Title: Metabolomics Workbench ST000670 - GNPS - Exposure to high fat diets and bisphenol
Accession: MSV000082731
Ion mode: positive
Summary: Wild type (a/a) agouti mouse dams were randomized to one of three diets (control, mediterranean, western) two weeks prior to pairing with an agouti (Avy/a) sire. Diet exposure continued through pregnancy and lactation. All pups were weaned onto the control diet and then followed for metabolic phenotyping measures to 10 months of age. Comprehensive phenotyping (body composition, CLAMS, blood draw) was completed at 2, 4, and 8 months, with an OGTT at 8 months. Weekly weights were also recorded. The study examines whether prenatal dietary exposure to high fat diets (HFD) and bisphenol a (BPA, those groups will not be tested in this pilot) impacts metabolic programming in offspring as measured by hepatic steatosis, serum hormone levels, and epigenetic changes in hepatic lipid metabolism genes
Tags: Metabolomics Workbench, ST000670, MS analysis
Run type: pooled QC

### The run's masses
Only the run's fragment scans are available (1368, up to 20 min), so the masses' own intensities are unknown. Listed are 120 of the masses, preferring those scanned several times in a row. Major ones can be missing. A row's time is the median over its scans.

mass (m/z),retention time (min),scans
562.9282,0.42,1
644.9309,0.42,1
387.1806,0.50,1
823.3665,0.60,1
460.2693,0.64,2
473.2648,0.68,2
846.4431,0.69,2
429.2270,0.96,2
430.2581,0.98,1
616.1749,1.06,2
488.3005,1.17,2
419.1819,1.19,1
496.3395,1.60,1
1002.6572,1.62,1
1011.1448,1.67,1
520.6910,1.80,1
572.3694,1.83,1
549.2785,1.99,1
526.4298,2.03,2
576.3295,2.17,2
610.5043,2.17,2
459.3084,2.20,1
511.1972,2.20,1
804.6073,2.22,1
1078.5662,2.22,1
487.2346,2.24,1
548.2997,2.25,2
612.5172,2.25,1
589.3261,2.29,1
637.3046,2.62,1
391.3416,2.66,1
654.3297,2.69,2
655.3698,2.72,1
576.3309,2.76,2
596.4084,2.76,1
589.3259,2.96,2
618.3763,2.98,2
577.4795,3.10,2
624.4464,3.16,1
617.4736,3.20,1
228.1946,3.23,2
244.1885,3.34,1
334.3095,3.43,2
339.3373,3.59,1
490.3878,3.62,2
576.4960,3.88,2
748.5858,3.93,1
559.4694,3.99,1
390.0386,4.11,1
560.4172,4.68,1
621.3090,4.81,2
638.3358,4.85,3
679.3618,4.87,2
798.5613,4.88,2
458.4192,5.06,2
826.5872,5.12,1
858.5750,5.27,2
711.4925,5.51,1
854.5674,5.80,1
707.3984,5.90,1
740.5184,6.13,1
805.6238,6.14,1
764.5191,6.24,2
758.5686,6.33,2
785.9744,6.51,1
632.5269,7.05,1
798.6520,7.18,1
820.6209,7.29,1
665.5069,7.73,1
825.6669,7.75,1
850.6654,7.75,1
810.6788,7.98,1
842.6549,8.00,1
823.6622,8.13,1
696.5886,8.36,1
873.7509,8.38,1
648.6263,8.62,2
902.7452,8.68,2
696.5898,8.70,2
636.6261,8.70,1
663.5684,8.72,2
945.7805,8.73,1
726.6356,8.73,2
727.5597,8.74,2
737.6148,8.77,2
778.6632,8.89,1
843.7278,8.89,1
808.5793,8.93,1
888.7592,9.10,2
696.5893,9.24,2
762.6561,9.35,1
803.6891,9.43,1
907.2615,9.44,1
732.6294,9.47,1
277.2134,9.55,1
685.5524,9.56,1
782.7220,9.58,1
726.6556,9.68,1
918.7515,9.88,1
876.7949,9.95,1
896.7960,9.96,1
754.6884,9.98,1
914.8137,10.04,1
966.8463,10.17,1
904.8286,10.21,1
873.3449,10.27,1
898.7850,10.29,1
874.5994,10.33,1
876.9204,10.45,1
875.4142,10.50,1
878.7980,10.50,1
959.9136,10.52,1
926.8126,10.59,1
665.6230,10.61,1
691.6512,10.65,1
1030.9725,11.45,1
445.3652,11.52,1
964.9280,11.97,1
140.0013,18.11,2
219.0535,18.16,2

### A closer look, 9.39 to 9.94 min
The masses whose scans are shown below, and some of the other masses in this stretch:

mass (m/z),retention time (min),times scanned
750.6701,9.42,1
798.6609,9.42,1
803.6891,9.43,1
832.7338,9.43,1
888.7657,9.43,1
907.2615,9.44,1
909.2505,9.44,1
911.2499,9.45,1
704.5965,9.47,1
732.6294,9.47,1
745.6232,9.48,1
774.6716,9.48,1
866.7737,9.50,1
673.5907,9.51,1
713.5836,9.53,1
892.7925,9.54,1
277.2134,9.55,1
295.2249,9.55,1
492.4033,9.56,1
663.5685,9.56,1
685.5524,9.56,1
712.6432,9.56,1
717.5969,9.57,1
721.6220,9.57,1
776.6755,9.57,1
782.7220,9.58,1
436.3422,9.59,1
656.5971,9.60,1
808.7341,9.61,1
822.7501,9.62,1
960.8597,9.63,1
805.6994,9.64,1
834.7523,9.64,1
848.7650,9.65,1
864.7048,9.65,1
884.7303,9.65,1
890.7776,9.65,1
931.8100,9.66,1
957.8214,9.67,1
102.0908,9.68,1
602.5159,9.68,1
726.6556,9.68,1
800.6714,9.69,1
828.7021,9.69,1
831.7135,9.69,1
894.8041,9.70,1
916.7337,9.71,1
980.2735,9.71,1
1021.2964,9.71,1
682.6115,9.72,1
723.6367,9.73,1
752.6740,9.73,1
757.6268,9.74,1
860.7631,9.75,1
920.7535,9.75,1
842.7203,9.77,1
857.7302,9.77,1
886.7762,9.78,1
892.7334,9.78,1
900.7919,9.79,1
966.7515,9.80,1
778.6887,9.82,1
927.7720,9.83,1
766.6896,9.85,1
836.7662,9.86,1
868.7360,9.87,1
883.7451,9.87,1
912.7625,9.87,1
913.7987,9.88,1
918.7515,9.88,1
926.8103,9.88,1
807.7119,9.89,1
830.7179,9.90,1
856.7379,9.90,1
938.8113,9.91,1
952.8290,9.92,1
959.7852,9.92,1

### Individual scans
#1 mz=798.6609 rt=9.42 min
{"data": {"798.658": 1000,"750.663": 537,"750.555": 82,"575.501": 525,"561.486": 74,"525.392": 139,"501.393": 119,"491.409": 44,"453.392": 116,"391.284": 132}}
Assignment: Ion formula probably C50H88NO6+.
Fragment ions: 391.284 C24H39O4+; 453.392 C28H53O4+; 491.409 C31H55O4+; 501.393 C32H53O4+; 525.392 C34H53O4+; 561.486 C36H65O4+; 575.501 C37H67O4+; 798.658 C50H88NO6+ (precursor)

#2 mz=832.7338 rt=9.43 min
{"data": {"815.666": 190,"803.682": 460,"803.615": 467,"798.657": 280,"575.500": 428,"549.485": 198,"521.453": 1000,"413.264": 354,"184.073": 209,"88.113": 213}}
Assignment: Ion formula probably C52H98NO6+. This spectrum alone may not be enough to confirm it.

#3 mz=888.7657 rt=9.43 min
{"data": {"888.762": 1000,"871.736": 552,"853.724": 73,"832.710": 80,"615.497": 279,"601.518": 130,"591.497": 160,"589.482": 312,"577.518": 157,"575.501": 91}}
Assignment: Ion C55H102NO7+, likely [M+NH4]+ of C55H98O7; structure open.
Fragment ions: 575.501 C37H67O4+; 577.518 C37H69O4+; 589.482 C37H65O5+; 591.497 C37H67O5+; 601.518 C39H69O4+; 615.497 C39H67O5+; 853.724 C55H97O6+ (loss of H2O + NH3); 871.736 C55H99O7+ (loss of NH3); 888.762 C55H102NO7+ (precursor)

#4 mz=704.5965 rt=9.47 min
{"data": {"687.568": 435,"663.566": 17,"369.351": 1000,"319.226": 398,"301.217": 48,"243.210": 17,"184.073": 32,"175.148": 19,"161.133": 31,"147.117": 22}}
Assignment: Probably CE 20:5;O, C47H74O3, as [M+NH4]+.
Fragment ions: 301.217 C20H29O2+; 319.226 C20H31O3+; 369.351 C27H45+; 687.568 C47H75O3+ (loss of NH3)

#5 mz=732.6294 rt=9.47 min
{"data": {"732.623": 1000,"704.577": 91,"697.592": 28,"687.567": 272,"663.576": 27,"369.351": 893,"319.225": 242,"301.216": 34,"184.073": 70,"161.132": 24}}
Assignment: Candidate ion formulas, none certain: C42H86NO8+, score 0.26. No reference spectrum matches.

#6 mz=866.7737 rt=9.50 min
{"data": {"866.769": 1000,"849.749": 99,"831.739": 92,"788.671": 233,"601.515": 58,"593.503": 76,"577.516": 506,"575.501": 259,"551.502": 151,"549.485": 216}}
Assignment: Losses from the precursor: NH3 to 849.749, H2O + NH3 to 831.739. No confident formula. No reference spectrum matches.

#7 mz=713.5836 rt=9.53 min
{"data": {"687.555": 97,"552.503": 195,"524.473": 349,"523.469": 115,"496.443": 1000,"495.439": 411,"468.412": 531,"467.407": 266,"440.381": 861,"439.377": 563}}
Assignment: The ion is C47H78NaO3+. Another ion of the same compound would help confirm this. Much of the strong signal is not assigned to this ion.

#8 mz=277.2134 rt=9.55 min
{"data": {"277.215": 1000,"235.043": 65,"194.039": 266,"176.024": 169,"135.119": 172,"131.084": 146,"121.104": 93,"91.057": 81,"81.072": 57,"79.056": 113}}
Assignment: No confident formula. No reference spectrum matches.

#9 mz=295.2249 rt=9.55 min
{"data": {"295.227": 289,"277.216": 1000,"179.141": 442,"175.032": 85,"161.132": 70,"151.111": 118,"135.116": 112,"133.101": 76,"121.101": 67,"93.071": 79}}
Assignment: Ion C18H31O3+, likely [M+H]+ of C18H30O3; structure open.
Fragment ions: 93.071 C7H9+; 121.101 C9H13+; 133.101 C10H13+; 151.111 C10H15O+; 161.132 C12H17+; 277.216 C18H29O2+ (loss of H2O); 295.227 C18H31O3+ (precursor)

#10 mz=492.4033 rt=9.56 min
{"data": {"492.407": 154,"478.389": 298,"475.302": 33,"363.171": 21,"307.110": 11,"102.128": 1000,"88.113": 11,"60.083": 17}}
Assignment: Ion formula probably C30H54NO4+.
Fragment ions: 102.128 C6H16N+; 478.389 C29H52NO4+ (loss of CH2); 492.407 C30H54NO4+ (precursor)

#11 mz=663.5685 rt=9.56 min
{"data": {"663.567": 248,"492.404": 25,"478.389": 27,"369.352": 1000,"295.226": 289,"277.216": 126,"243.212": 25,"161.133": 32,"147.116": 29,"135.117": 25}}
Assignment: Ion C45H75O3+, likely [M+H]+ of C45H74O3; structure open.
Possible structures for C45H74O3 [M+H]+ (probability): CCCCCc1oc(CCCCCCC(=O)OC2CCC3(C)C(=CCC4C3CCC3(C)C(C(C)CCCC(C)C)CCC43)C2)c(C)c1C, p=0.14; something else, p=0.86
Fragment ions: 277.216 C18H29O2+; 295.226 C18H31O3+; 369.352 C27H45+; 663.567 C45H75O3+ (precursor)

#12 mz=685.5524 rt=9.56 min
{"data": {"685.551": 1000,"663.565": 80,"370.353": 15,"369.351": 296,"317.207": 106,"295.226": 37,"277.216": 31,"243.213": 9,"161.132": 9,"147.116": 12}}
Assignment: Comes out with scan 11, and the two masses fit one molecule, C45H74O3, as [M+H]+ there and [M+Na]+ here. That would make the ion C45H74NaO3+.
Fragment ions: 277.216 C18H29O2+; 317.207 C18H30NaO3+; 685.551 C45H74NaO3+ (precursor)

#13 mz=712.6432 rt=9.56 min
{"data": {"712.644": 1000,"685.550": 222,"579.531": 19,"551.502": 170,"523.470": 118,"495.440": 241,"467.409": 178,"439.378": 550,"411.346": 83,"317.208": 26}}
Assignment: Lipid: TG 40:0 (C43H82O6, [M+NH4]+). Only the total of carbons and double bonds is known.
Fragment ions: 411.346 C25H47O4+; 439.378 C27H51O4+; 467.409 C29H55O4+; 495.440 C31H59O4+; 523.470 C33H63O4+; 551.502 C35H67O4+; 712.644 C43H86NO6+ (precursor)

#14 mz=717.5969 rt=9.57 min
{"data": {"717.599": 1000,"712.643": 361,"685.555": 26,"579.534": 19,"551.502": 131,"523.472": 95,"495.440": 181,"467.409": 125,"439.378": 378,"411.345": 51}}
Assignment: Appears at about the same time as scan 13, and together they fit one molecule, C43H82O6, as [M+NH4]+ there and [M+Na]+ here. So this ion is probably C43H82NaO6+.

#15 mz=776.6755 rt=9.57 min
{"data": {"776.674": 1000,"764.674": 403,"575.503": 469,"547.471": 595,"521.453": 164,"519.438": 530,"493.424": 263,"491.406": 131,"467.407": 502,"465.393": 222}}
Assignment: The ion is C48H90NO6+.
Fragment ions: 465.393 C29H53O4+; 467.407 C29H55O4+; 493.424 C31H57O4+; 547.471 C35H63O4+; 575.503 C37H67O4+; 776.674 C48H90NO6+ (precursor)

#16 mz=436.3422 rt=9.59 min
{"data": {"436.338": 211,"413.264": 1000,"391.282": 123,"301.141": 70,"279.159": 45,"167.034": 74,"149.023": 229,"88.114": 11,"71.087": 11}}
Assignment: The ion is C26H46NO4+. This scan alone may not settle the call. Much of the strong signal is not assigned to this ion.

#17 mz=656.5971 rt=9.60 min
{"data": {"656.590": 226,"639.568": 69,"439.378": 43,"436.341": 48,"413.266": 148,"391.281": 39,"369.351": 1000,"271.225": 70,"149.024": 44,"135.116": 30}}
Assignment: Ion C43H78NO3+, likely [M+NH4]+ of C43H74O3; structure open.
Fragment ions: 149.024 C8H5O3+; 271.225 C16H31O3+; 369.351 C27H45+; 639.568 C43H75O3+ (loss of NH3)

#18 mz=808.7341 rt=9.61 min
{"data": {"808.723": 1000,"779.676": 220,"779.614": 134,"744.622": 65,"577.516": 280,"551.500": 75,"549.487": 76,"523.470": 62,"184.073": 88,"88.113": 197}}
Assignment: Formula only (level 4): ion C50H98NO6+; adduct uncertain.
Fragment ions: 88.113 C5H14N+; 523.470 C33H63O4+; 549.487 C35H65O4+; 551.500 C35H67O4+; 577.516 C37H69O4+

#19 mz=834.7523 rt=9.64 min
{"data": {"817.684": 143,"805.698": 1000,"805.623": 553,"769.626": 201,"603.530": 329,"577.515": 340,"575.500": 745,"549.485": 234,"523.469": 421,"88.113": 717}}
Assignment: Formula only (level 4): ion C52H100NO6+; adduct uncertain.
Fragment ions: 88.113 C5H14N+; 549.485 C35H65O4+; 575.500 C37H67O4+

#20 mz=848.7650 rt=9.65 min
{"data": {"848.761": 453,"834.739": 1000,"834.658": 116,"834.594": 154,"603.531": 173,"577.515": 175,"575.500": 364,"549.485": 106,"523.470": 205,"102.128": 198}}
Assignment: Precursor ion composition C53H102NO6+; no structure assigned.
Fragment ions: 102.128 C6H16N+; 523.470 C33H63O4+; 549.485 C35H65O4+

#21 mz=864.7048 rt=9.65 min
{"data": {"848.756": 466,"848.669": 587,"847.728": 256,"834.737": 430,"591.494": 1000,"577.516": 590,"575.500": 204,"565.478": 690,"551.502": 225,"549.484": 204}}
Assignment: The ion is C55H94NO6+. This scan alone may not settle the call.

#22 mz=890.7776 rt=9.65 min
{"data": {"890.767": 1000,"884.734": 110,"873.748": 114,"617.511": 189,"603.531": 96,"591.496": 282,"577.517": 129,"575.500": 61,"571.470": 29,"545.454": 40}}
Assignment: Ion C55H104NO7+, likely [M+NH4]+ of C55H100O7; structure open. This scan alone may not settle the call.
Fragment ions: 545.454 C35H61O4+; 577.517 C37H69O4+; 591.496 C37H67O5+; 603.531 C39H71O4+; 617.511 C39H69O5+

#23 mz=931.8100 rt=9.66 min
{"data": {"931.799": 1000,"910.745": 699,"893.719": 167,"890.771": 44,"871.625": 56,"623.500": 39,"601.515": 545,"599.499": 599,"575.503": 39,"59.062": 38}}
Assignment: Ion formula probably C57H107N2O7+. Another ion of the same compound would help confirm this.
Fragment ions: 599.499 C34H67N2O6+; 601.515 C34H69N2O6+; 623.500 C36H67N2O6+; 931.799 C57H107N2O7+ (precursor)

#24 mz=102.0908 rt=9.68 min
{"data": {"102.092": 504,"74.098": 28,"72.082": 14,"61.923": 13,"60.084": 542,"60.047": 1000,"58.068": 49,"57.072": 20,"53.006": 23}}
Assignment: Ion formula probably C5H12NO+.

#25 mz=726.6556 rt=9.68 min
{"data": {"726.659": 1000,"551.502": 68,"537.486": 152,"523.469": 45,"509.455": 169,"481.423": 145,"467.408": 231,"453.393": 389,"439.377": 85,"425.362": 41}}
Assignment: Lipid: TG 41:0 (C44H84O6, [M+NH4]+). Sum composition; the individual chains are not resolved.
Fragment ions: 425.362 C26H49O4+; 439.377 C27H51O4+; 453.393 C28H53O4+; 467.408 C29H55O4+; 481.423 C30H57O4+; 509.455 C32H61O4+; 537.486 C34H65O4+; 551.502 C35H67O4+; 726.659 C44H88NO6+ (precursor)

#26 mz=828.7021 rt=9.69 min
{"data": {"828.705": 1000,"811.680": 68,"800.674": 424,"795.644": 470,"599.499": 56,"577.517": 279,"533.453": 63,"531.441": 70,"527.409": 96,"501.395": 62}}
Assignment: Ion formula probably C52H94NO6+.
Fragment ions: 501.395 C32H53O4+; 527.409 C34H55O4+; 531.441 C34H59O4+; 577.517 C37H69O4+; 800.674 C50H90NO6+ (loss of C2H4); 811.680 C52H91O6+ (loss of NH3); 828.705 C52H94NO6+ (precursor)

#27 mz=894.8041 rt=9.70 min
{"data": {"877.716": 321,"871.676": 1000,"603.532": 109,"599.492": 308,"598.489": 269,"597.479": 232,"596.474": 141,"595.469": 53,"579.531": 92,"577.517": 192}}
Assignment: Ion formula probably C55H108NO7+. This scan alone may not settle the call.

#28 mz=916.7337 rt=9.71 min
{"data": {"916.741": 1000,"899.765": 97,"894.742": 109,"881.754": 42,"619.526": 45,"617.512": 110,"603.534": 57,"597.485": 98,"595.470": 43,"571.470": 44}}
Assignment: triacylglycerol; TG 56:10; C59H94O6; [M+NH4]+. Sum composition; the individual chains are not resolved.
Fragment ions: 571.470 C37H63O4+; 595.470 C39H63O4+; 597.485 C39H65O4+; 603.534 C39H71O4+; 617.512 C39H69O5+; 916.741 C59H98NO6+ (precursor)

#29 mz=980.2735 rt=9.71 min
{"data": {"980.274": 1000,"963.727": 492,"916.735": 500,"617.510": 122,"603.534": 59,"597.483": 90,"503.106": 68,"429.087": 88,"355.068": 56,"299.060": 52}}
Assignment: Reads as siloxane background ion. This scan alone may not settle the call.

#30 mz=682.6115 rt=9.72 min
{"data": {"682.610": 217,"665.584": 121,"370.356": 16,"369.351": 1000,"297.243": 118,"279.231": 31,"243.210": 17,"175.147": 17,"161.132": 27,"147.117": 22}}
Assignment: The ion is C45H80NO3+. Class: Steroids and steroid derivatives.
Fragment ions: 297.243 C18H33O3+; 369.351 C27H45+; 665.584 C45H77O3+ (loss of NH3); 682.610 C45H80NO3+ (precursor)

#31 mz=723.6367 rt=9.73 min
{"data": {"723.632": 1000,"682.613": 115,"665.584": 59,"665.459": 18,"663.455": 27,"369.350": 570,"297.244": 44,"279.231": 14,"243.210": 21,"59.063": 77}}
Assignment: Candidate ion formulas, none certain: C47H83N2O3+, score 0.12. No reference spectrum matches.

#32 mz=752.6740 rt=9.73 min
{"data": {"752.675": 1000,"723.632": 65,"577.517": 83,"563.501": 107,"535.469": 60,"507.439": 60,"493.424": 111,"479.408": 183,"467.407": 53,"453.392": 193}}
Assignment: The ion is C46H90NO6+.
Fragment ions: 453.392 C28H53O4+; 467.407 C29H55O4+; 479.408 C30H55O4+; 493.424 C31H57O4+; 507.439 C32H59O4+; 563.501 C36H67O4+; 577.517 C37H69O4+; 752.675 C46H90NO6+ (precursor)

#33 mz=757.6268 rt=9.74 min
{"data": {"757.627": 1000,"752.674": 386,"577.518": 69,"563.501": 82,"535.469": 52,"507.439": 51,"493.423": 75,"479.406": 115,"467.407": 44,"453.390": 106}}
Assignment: Ion formula probably C46H86NaO6+.
Fragment ions: 453.390 C26H54NaO4+; 479.406 C28H56NaO4+; 535.469 C32H64NaO4+; 757.627 C46H86NaO6+ (precursor)

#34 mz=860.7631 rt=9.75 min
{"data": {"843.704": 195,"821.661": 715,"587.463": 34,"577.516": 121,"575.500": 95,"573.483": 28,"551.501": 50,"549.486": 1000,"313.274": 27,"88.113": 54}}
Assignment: Ion C54H102NO6+, likely [M+NH4]+ of C54H98O6; structure open. This scan alone may not settle the call.
Fragment ions: 549.486 C35H65O4+; 551.501 C35H67O4+; 575.500 C37H67O4+; 577.516 C37H69O4+

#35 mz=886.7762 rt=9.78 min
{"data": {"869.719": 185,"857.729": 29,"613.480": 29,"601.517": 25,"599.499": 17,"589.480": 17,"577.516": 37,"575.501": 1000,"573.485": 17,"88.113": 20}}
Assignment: Ion C56H104NO6+, likely [M+NH4]+ of C56H100O6; structure open.
Fragment ions: 575.501 C37H67O4+

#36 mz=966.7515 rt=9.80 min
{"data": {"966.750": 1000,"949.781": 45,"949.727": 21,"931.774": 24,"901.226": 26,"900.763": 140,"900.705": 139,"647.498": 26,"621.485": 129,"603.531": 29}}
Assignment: Ion formula probably C63H100NO6+. Class: Glycerolipids.
Fragment ions: 621.485 C41H65O4+; 900.705 C58H94NO6+ (loss of C5H6); 949.727 C63H97O6+ (loss of NH3); 966.750 C63H100NO6+ (precursor)

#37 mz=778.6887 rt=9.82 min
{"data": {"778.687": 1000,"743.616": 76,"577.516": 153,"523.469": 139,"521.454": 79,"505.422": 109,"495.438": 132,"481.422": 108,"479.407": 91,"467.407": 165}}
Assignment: [M+NH4]+ of TG 45:2, C48H88O6 (rule-based lipid annotation). Sum composition; the individual chains are not resolved.
Fragment ions: 467.407 C29H55O4+; 495.438 C31H59O4+; 521.454 C33H61O4+; 523.469 C33H63O4+; 778.687 C48H92NO6+ (precursor)

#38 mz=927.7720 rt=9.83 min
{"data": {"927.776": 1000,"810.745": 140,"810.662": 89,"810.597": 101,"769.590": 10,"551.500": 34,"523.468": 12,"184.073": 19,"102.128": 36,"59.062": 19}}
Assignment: Ion formula probably C57H103N2O7+. Another ion of the same compound would help confirm this.
Fragment ions: 102.128 C6H16N+; 810.662 C51H88NO6+; 927.776 C57H103N2O7+ (precursor)

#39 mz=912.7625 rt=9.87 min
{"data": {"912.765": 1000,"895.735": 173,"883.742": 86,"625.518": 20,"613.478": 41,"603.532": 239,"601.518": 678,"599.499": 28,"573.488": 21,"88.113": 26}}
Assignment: Ion formula probably C57H102NO7+.
Fragment ions: 601.518 C39H69O4+; 603.532 C39H71O4+; 883.742 C56H99O7+ (loss of CH3N); 895.735 C57H99O7+ (loss of NH3); 912.765 C57H102NO7+ (precursor)

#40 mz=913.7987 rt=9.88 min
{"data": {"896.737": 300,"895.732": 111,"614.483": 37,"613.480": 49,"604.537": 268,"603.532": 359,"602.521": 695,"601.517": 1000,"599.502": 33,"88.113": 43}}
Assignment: Ion formula probably C58H106NO6+. The selected precursor is its M+1 isotope peak.

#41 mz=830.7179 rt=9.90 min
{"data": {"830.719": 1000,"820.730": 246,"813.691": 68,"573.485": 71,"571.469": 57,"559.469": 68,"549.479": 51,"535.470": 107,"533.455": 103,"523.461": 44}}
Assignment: The ion is C52H96NO6+. Class: Glycerolipids.
Fragment ions: 533.455 C34H61O4+; 535.470 C34H63O4+; 549.479 C34H63NO4+•; 559.469 C36H63O4+; 573.485 C37H65O4+; 830.719 C52H96NO6+ (precursor)

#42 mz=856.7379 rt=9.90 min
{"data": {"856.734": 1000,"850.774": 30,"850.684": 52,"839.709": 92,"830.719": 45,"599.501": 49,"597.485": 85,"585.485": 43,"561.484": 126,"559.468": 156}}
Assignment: The ion is C54H98NO6+.

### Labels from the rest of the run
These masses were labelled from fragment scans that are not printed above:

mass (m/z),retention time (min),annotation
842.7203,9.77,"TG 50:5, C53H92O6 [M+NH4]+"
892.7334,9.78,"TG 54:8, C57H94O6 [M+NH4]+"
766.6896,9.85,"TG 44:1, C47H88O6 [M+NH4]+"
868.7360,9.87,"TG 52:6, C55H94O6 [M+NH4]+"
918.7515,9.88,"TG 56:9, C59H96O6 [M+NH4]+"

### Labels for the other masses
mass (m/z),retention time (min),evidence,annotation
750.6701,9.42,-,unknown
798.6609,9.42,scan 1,tentatively C50H88NO6+
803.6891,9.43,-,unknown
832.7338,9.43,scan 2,tentatively C52H98NO6+
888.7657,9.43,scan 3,probably C55H98O7 [M+NH4]+
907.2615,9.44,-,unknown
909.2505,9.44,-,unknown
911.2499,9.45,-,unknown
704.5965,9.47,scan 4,"likely CE 20:5;O, C47H74O3 [M+NH4]+"
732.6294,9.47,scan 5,unknown
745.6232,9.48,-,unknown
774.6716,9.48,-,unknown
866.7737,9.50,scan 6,unknown
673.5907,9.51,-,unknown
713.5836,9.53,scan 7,probably C47H78NaO3+ (the spectrum may be mixed)
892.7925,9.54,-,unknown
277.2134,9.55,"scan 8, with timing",probably [M+H-H2O]+ of the molecule that gives 295.2249 (C18H30O3)
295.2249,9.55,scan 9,probably C18H30O3 [M+H]+
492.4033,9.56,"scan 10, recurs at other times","tentatively C30H54NO4+ (perhaps background, or a peak's tail)"
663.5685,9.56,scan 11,probably C45H74O3 [M+H]+
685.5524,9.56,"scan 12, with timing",probably [M+Na]+ of the molecule that gives 663.5685 (C45H74O3)
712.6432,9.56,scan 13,"TG 40:0, C43H82O6 [M+NH4]+"
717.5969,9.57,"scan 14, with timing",probably [M+Na]+ of the molecule that gives 712.6432 (TG 40:0)
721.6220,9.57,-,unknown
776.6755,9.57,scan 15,C48H90NO6+
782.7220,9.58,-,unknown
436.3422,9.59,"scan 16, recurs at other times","probably C26H46NO4+ (the spectrum may be mixed) (perhaps background, or a peak's tail)"
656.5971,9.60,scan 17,probably C43H74O3 [M+NH4]+
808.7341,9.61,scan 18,C50H98NO6+
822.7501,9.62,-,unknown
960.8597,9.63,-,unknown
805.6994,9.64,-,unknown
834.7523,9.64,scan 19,C52H100NO6+
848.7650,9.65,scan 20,C53H102NO6+
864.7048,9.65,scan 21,probably C55H94NO6+
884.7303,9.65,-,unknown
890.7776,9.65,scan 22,probably C55H100O7 [M+NH4]+
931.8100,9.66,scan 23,tentatively C57H107N2O7+
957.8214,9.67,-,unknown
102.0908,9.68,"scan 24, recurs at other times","tentatively C5H12NO+ (perhaps background, or a peak's tail)"
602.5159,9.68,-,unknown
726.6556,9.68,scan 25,"TG 41:0, C44H84O6 [M+NH4]+"
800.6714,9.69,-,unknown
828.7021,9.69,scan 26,tentatively C52H94NO6+
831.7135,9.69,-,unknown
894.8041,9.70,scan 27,tentatively C55H108NO7+
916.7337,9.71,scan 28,"TG 56:10, C59H94O6 [M+NH4]+"
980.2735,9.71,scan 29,probably a siloxane background ion
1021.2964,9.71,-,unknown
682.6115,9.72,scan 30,C45H80NO3+
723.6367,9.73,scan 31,unknown
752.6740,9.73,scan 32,C46H90NO6+
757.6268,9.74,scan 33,tentatively C46H86NaO6+
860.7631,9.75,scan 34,probably C54H98O6 [M+NH4]+
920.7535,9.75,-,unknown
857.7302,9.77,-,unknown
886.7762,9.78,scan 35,probably C56H100O6 [M+NH4]+
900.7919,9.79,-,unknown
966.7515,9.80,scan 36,tentatively C63H100NO6+
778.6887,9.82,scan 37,"TG 45:2, C48H88O6 [M+NH4]+"
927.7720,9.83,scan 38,tentatively C57H103N2O7+
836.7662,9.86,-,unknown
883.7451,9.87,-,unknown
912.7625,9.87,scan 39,tentatively C57H102NO7+
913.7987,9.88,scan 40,perhaps an isotope peak of C58H106NO6+
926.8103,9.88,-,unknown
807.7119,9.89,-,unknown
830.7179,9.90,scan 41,C52H96NO6+
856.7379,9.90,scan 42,probably C54H98NO6+
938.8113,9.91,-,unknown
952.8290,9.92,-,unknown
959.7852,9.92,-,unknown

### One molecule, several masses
- At 9.55 min, 2 masses probably come from one molecule, C18H30O3: 295.2249 [M+H]+ and 277.2134 [M+H-H2O]+.
- At 9.56 min, 2 masses probably come from one molecule, C45H74O3: 663.5685 [M+H]+ and 685.5524 [M+Na]+.
- At 9.56 min, 2 masses probably come from one molecule, TG 40:0 (C43H82O6): 712.6432 [M+NH4]+ and 717.5969 [M+Na]+.